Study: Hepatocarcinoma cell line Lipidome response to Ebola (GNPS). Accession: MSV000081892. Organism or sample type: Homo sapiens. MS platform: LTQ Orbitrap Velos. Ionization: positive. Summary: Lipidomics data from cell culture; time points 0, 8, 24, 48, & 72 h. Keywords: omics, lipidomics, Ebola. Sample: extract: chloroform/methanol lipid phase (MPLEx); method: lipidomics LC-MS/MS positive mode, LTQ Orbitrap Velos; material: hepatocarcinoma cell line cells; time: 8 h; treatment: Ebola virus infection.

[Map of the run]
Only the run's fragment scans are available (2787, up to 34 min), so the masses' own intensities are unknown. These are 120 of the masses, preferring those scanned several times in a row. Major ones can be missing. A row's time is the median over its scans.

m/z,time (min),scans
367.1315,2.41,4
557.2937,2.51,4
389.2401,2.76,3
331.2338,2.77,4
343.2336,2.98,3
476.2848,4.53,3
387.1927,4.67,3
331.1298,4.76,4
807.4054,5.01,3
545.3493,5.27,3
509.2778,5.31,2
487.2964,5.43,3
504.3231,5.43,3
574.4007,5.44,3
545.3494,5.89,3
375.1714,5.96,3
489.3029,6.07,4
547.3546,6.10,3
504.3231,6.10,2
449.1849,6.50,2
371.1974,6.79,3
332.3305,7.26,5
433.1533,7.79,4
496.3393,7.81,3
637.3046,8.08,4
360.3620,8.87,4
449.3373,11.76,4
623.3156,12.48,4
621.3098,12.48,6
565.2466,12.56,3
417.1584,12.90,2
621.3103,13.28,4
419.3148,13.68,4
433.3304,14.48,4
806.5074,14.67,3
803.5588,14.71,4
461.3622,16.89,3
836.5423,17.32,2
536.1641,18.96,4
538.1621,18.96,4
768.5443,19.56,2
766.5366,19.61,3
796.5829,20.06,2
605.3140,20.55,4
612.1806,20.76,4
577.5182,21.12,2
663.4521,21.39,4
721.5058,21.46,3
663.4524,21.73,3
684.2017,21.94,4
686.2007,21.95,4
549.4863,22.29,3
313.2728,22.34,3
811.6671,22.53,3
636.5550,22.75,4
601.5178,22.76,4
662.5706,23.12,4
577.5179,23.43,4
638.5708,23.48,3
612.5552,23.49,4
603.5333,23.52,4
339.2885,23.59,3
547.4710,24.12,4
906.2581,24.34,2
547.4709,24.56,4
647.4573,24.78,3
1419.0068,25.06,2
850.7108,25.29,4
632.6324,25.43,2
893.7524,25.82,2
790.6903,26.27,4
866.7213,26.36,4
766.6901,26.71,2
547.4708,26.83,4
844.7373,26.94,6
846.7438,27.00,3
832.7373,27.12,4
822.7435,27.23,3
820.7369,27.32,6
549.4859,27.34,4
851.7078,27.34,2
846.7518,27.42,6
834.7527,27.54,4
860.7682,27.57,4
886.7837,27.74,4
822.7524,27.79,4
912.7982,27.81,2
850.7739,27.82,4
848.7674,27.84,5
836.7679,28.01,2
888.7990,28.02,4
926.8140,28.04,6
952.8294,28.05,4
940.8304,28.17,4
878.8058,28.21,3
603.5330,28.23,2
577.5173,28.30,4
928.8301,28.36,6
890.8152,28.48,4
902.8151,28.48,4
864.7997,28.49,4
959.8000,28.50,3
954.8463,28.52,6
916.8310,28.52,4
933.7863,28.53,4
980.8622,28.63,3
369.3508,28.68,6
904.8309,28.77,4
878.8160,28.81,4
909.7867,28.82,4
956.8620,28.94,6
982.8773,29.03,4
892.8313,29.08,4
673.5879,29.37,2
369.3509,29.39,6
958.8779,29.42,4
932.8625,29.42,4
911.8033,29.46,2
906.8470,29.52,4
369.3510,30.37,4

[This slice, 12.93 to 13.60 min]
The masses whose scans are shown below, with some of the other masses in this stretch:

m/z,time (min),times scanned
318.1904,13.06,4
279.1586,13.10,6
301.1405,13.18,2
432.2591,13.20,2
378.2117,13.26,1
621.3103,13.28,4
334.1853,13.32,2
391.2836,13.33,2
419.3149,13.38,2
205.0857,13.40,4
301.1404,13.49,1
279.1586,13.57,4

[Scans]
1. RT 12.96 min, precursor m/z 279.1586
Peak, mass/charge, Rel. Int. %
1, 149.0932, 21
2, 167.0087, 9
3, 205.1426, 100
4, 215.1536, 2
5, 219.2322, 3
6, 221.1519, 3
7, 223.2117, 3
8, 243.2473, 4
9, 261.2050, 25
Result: Best ion formula, uncertain: C16H23O4+.

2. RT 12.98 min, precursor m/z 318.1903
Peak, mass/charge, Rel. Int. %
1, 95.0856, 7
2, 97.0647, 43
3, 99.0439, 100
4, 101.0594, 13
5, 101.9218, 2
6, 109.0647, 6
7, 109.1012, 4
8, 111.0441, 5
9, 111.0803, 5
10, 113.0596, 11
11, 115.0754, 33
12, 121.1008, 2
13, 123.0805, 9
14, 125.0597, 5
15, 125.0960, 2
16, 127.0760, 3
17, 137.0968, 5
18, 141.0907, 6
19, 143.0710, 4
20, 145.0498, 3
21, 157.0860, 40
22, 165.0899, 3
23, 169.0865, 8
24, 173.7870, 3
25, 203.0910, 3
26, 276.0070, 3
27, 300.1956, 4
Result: Ion C15H28NO6+, likely [M+NH4]+ of C15H24O6; structure open. Confidence 0.88.
Peak assignments: 169.0865 C9H13O3+ (C6H15NO3 lost) | 157.0860 C8H13O3+ (C7H15NO3 lost) | 141.0907 C8H13O2+ (C7H15NO4 lost) | 137.0968 C9H13O+ (C6H15NO5 lost) | 125.0597 C7H9O2+ (C8H19NO4 lost) | 123.0805 C8H11O+ (C7H17NO5 lost) | 115.0754 C6H11O2+ | 113.0596 C6H9O2+ | 111.0803 C7H11O+ | 111.0441 C6H7O2+ | 109.0647 C7H9O+ | 101.0594 C5H9O2+ | 99.0439 C5H7O2+ | 97.0647 C6H9O+ | 95.0856 C7H11+
Ranked candidates for C15H24O6 [M+NH4]+: CC=COC1C(C2COC(C)(C)O2)OC2OC(C)(C)OC21, p=11% | not listed, p=89%

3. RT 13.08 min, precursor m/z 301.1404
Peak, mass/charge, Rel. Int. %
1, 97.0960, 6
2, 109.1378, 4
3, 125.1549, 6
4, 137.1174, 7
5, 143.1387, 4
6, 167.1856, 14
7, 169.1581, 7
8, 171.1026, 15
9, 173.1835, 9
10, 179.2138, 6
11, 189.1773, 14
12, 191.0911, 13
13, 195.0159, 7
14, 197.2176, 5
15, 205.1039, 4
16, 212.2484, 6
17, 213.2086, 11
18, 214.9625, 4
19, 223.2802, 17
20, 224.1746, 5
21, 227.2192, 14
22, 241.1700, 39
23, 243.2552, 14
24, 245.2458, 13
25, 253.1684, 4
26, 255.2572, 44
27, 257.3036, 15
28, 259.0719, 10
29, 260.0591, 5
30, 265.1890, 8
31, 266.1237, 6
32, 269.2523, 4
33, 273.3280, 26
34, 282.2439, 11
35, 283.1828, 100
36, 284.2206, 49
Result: Best ion formula, uncertain: C16H22NaO4+. Much of the strong signal is not assigned to this ion.

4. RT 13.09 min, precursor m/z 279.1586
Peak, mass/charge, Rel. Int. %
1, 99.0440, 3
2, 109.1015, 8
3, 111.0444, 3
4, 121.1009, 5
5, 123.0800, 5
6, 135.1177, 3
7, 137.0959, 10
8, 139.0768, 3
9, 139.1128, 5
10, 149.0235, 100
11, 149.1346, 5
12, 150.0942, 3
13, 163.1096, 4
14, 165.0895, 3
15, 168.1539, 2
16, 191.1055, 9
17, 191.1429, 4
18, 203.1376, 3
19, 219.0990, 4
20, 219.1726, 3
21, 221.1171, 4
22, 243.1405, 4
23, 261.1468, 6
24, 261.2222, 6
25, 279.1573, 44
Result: Ion C16H23O4+, likely [M+H]+ of C16H22O4; structure open. Confidence 0.87. Class: Benzene and substituted derivatives.
Peak assignments: 279.1573 precursor | 149.0235 C8H5O3+ (C8H18O lost) | 137.0959 C9H13O+ (C7H10O3 lost) | 123.0800 C8H11O+ (C8H12O3 lost) | 121.1009 C9H13+ (C7H10O4 lost) | 109.1015 C8H13+ (C8H10O4 lost)
Ranked candidates for C16H22O4 [M+H]+: Dibutyl phthalate, CCCCOC(=O)c1ccccc1C(=O)OCCCC, p=14% | Octyl hydrogen phthalate, CCCCCCCCOC(=O)c1ccccc1C(=O)O, p=4% | Diisobutyl phthalate, CC(C)COC(=O)c1ccccc1C(=O)OCC(C)C, p=4% | not listed, p=78%

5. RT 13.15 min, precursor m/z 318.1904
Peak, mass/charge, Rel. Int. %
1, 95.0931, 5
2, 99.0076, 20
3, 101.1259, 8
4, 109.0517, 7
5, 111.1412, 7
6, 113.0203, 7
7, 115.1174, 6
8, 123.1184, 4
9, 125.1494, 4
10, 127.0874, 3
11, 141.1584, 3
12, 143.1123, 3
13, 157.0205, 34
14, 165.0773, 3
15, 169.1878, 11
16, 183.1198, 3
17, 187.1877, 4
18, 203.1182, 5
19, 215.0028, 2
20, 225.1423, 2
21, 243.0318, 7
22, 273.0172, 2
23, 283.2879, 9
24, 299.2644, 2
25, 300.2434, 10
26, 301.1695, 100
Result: Composition C15H28NO6+; not identified further. This scan alone may not settle the call. Much of the strong signal is not assigned to this ion.

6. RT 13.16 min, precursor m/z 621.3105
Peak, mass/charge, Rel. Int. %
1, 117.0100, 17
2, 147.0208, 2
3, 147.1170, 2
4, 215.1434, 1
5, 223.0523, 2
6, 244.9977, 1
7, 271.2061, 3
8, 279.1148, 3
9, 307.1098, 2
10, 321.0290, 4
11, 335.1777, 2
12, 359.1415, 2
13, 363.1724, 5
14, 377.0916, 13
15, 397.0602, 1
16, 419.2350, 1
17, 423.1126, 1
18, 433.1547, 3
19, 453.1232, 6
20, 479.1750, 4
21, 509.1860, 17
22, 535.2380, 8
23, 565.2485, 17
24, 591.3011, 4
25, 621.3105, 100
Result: Best ion formula, uncertain: C33H51O7P2+. This scan alone may not settle the call. Confidence 0.71.
Peak assignments: 621.3105 precursor | 591.3011 C32H49O6P2+ (CH2O lost) | 565.2485 C29H43O7P2+ (C4H8 lost) | 535.2380 C28H41O6P2+ (C5H10O lost) | 509.1860 C25H35O7P2+ (C8H16 lost) | 479.1750 C24H33O6P2+ (C9H18O lost) | 453.1232 C21H27O7P2+ (C12H24 lost) | 433.1547 C19H31O7P2+ (C14H20 lost) | 397.0602 C17H19O7P2+ | 377.0916 C15H23O7P2+ | 363.1724 C20H28O4P+ | 359.1415 C20H24O4P+ | 335.1777 C19H28O3P+ | 321.0290 C11H15O7P2+ | 307.1098 C16H20O4P+ | 279.1148 C15H20O3P+ | 271.2061 C19H27O+ | 223.0523 C11H12O3P+ | 215.1434 C15H19O+ | 147.1170 C11H15+ | 147.0208 C5H8O3P+
Ranked candidates for C33H50O7P2 [M+H]+: CC(C)(C)c1ccc(OP2OCC3(CO2)COP(=O)(Oc2ccc(C(C)(C)C)cc2C(C)(C)C)OC3)c(C(C)(C)C)c1, p=22% | not listed, p=78%

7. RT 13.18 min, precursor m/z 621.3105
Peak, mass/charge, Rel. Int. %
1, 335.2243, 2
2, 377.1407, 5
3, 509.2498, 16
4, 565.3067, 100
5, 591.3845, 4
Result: Best ion formula, uncertain: C33H51O7P2+. This scan alone may not settle the call. Much of the strong signal is not assigned to this ion.

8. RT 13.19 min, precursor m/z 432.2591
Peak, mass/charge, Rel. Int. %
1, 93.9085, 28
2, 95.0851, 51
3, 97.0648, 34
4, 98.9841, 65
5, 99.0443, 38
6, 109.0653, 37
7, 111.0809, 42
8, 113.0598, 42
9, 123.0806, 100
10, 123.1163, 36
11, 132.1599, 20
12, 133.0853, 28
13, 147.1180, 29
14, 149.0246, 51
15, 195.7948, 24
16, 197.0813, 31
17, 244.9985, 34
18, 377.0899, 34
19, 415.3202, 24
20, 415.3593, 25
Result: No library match. Formula: undetermined. By mass alone: 123.1163 C9H15+, 123.0806 C8H11O+, 113.0598 C6H9O2+, 111.0809 C7H11O+, 109.0653 C7H9O+, 99.0443 C5H7O2+, 97.0648 C6H9O+, 95.0851 C7H11+.

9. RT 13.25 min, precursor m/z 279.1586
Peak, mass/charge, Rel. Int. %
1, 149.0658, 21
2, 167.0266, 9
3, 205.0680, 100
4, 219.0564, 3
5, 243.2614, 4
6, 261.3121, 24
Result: Composition C16H23O4+; not identified further. This scan alone may not settle the call. Much of the strong signal is not assigned to this ion.

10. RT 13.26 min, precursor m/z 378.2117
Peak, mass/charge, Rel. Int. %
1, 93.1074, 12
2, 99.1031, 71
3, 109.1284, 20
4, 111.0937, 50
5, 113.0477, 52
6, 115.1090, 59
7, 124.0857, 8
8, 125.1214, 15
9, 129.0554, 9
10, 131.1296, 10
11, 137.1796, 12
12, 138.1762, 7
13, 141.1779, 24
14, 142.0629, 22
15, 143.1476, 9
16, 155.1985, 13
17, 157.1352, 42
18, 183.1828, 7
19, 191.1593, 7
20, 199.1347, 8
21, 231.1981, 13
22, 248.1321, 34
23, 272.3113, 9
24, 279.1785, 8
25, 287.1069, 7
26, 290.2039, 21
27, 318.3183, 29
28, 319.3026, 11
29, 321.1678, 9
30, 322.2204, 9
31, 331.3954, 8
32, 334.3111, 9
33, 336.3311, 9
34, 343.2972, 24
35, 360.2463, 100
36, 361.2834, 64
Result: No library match. Formula: undetermined. By mass alone: 131.1296 C5H15N4+.

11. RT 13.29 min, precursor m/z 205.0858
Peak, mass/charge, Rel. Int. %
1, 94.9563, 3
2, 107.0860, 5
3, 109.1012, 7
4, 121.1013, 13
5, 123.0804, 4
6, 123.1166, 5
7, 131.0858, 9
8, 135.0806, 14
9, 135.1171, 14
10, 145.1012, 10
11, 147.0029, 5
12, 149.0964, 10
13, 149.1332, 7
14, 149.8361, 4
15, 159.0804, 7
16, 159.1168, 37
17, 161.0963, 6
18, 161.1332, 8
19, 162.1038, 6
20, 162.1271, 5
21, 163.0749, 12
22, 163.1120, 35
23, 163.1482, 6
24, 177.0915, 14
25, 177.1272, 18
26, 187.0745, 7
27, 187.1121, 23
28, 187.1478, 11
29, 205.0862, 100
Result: Best ion formula, uncertain: C12H13O3+. This scan alone may not settle the call.

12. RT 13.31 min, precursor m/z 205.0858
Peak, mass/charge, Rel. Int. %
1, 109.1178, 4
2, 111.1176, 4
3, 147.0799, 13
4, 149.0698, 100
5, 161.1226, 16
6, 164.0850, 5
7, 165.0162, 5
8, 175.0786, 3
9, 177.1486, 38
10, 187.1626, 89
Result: Best ion formula, uncertain: C12H13O3+. This scan alone may not settle the call. Much of the strong signal is not assigned to this ion.

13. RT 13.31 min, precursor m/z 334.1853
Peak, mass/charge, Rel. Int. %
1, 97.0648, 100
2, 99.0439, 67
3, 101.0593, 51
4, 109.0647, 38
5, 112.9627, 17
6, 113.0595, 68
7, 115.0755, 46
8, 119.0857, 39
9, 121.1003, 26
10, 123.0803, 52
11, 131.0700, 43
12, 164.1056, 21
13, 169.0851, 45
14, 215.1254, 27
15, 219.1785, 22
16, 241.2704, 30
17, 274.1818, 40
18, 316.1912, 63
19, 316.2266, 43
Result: Ion C15H28NO7+, likely [M+NH4]+ of C15H24O7; structure open. This scan alone may not settle the call. Confidence 0.75.
Peak assignments: 169.0851 C9H13O3+ (C6H15NO4 lost) | 131.0700 C6H11O3+ | 123.0803 C8H11O+ | 121.1003 C9H13+ | 119.0857 C9H11+ | 115.0755 C6H11O2+ | 113.0595 C6H9O2+ | 109.0647 C7H9O+ | 101.0593 C5H9O2+ | 99.0439 C5H7O2+ | 97.0648 C6H9O+

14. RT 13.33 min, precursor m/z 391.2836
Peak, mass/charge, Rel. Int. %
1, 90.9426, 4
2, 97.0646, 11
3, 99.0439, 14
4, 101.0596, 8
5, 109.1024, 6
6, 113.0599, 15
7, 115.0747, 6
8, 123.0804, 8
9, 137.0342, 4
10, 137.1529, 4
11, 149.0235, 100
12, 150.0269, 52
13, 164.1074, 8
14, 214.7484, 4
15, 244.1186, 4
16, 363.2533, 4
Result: Tentatively Dioctyl Phthalate, CCCCCCCCOC(=O)c1ccccc1C(=O)OCCCCCCCC or a related isomer (C24H38O4, [M+H]+). Confidence 0.58. Class: Benzene and substituted derivatives.
Peak assignments: 149.0235 C8H5O3+ | 123.0804 C8H11O+ | 115.0747 C6H11O2+ | 113.0599 C6H9O2+ | 101.0596 C5H9O2+ | 99.0439 C5H7O2+ | 97.0646 C6H9O+
Ranked candidates for C24H38O4 [M+H]+: Dioctyl Phthalate, CCCCCCCCOC(=O)c1ccccc1C(=O)OCCCCCCCC, p=8% | Di-n-2-propylpentylphthalate, CCCC(CCC)COC(=O)c1ccccc1C(=O)OCC(CCC)CCC, p=3% | not listed, p=89%

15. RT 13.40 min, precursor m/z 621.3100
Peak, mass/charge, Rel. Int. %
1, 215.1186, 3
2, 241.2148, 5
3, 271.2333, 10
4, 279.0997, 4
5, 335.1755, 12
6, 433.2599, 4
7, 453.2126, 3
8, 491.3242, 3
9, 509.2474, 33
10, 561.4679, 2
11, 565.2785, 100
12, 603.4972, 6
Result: Composition C33H51O7P2+; not identified further. This scan alone may not settle the call. Much of the strong signal is not assigned to this ion.

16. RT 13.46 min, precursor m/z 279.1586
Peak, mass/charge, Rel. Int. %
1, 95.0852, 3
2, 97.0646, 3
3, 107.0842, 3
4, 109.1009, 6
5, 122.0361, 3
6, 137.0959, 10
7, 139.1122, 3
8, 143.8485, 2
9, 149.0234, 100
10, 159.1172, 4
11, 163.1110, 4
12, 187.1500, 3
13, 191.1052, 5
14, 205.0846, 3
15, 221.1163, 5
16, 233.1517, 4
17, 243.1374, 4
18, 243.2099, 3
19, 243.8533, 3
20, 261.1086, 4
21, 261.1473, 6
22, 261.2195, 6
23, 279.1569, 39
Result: Tentatively Dibutyl phthalate, CCCCOC(=O)c1ccccc1C(=O)OCCCC or a related isomer (C16H22O4, [M+H]+). Confidence 0.56. Class: Benzene and substituted derivatives.
Peak assignments: 279.1569 precursor | 221.1163 C13H17O3+ (C3H6O lost) | 163.1110 C11H15O+ (C5H8O3 lost) | 149.0234 C8H5O3+ (C8H18O lost) | 137.0959 C9H13O+ (C7H10O3 lost) | 109.1009 C8H13+ (C8H10O4 lost)
Ranked candidates for C16H22O4 [M+H]+: Dibutyl phthalate, CCCCOC(=O)c1ccccc1C(=O)OCCCC, p=14% | Butyl isobutyl phthalate, CCCCOC(=O)c1ccccc1C(=O)OCC(C)C, p=9% | Octyl hydrogen phthalate, CCCCCCCCOC(=O)c1ccccc1C(=O)O, p=4% | Diisobutyl phthalate, CC(C)COC(=O)c1ccccc1C(=O)OCC(C)C, p=4% | not listed, p=69%

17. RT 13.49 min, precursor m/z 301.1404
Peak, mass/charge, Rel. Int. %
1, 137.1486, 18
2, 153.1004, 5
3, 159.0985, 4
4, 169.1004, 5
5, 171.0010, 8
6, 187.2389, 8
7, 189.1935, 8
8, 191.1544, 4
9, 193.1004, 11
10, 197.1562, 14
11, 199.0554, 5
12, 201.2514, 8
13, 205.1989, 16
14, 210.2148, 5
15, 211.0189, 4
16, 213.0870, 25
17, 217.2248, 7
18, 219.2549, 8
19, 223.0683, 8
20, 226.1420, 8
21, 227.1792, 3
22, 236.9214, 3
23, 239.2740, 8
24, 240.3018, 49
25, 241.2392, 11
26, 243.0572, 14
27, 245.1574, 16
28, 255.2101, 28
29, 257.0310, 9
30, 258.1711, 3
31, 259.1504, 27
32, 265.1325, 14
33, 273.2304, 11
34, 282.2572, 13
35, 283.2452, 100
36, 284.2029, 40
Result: Best ion formula, uncertain: C16H22NaO4+. Much of the strong signal is not assigned to this ion.

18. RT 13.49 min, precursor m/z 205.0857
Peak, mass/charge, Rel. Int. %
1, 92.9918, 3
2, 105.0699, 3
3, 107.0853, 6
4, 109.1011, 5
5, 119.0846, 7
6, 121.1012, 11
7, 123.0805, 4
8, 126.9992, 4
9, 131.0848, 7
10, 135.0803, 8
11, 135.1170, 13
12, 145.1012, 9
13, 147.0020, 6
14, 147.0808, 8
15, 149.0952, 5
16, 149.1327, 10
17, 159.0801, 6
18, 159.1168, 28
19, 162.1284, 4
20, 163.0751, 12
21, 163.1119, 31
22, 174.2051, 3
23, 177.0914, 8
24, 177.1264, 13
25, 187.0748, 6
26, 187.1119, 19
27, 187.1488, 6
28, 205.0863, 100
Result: Best ion formula, uncertain: C12H13O3+. This scan alone may not settle the call.

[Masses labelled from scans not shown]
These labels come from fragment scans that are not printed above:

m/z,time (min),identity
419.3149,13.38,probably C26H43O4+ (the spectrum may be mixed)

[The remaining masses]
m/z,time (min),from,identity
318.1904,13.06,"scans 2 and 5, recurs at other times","probably C15H24O6 [M+NH4]+ (perhaps background, or a peak's tail)"
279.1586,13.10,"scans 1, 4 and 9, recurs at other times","probably C16H22O4 [M+H]+ (perhaps background, or a peak's tail)"
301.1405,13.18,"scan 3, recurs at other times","tentatively C16H22NaO4+ (the spectrum may be mixed) (perhaps background, or a peak's tail)"
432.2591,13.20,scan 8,unassigned
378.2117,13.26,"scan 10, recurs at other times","unassigned (perhaps background, or a peak's tail)"
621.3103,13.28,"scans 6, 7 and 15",tentatively C33H51O7P2+
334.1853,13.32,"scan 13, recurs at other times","probably C15H24O7 [M+NH4]+ (perhaps background, or a peak's tail)"
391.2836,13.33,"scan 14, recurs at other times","tentatively Dioctyl Phthalate or an isomer, C24H38O4 [M+H]+, usually a lab contaminant (perhaps background, or a peak's tail)"
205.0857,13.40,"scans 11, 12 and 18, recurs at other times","tentatively C12H13O3+ (perhaps background, or a peak's tail)"
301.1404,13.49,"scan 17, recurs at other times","tentatively C16H22NaO4+ (the spectrum may be mixed) (perhaps background, or a peak's tail)"
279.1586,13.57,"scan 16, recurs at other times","tentatively Dibutyl phthalate or an isomer, C16H22O4 [M+H]+, usually a lab contaminant (perhaps background, or a peak's tail)"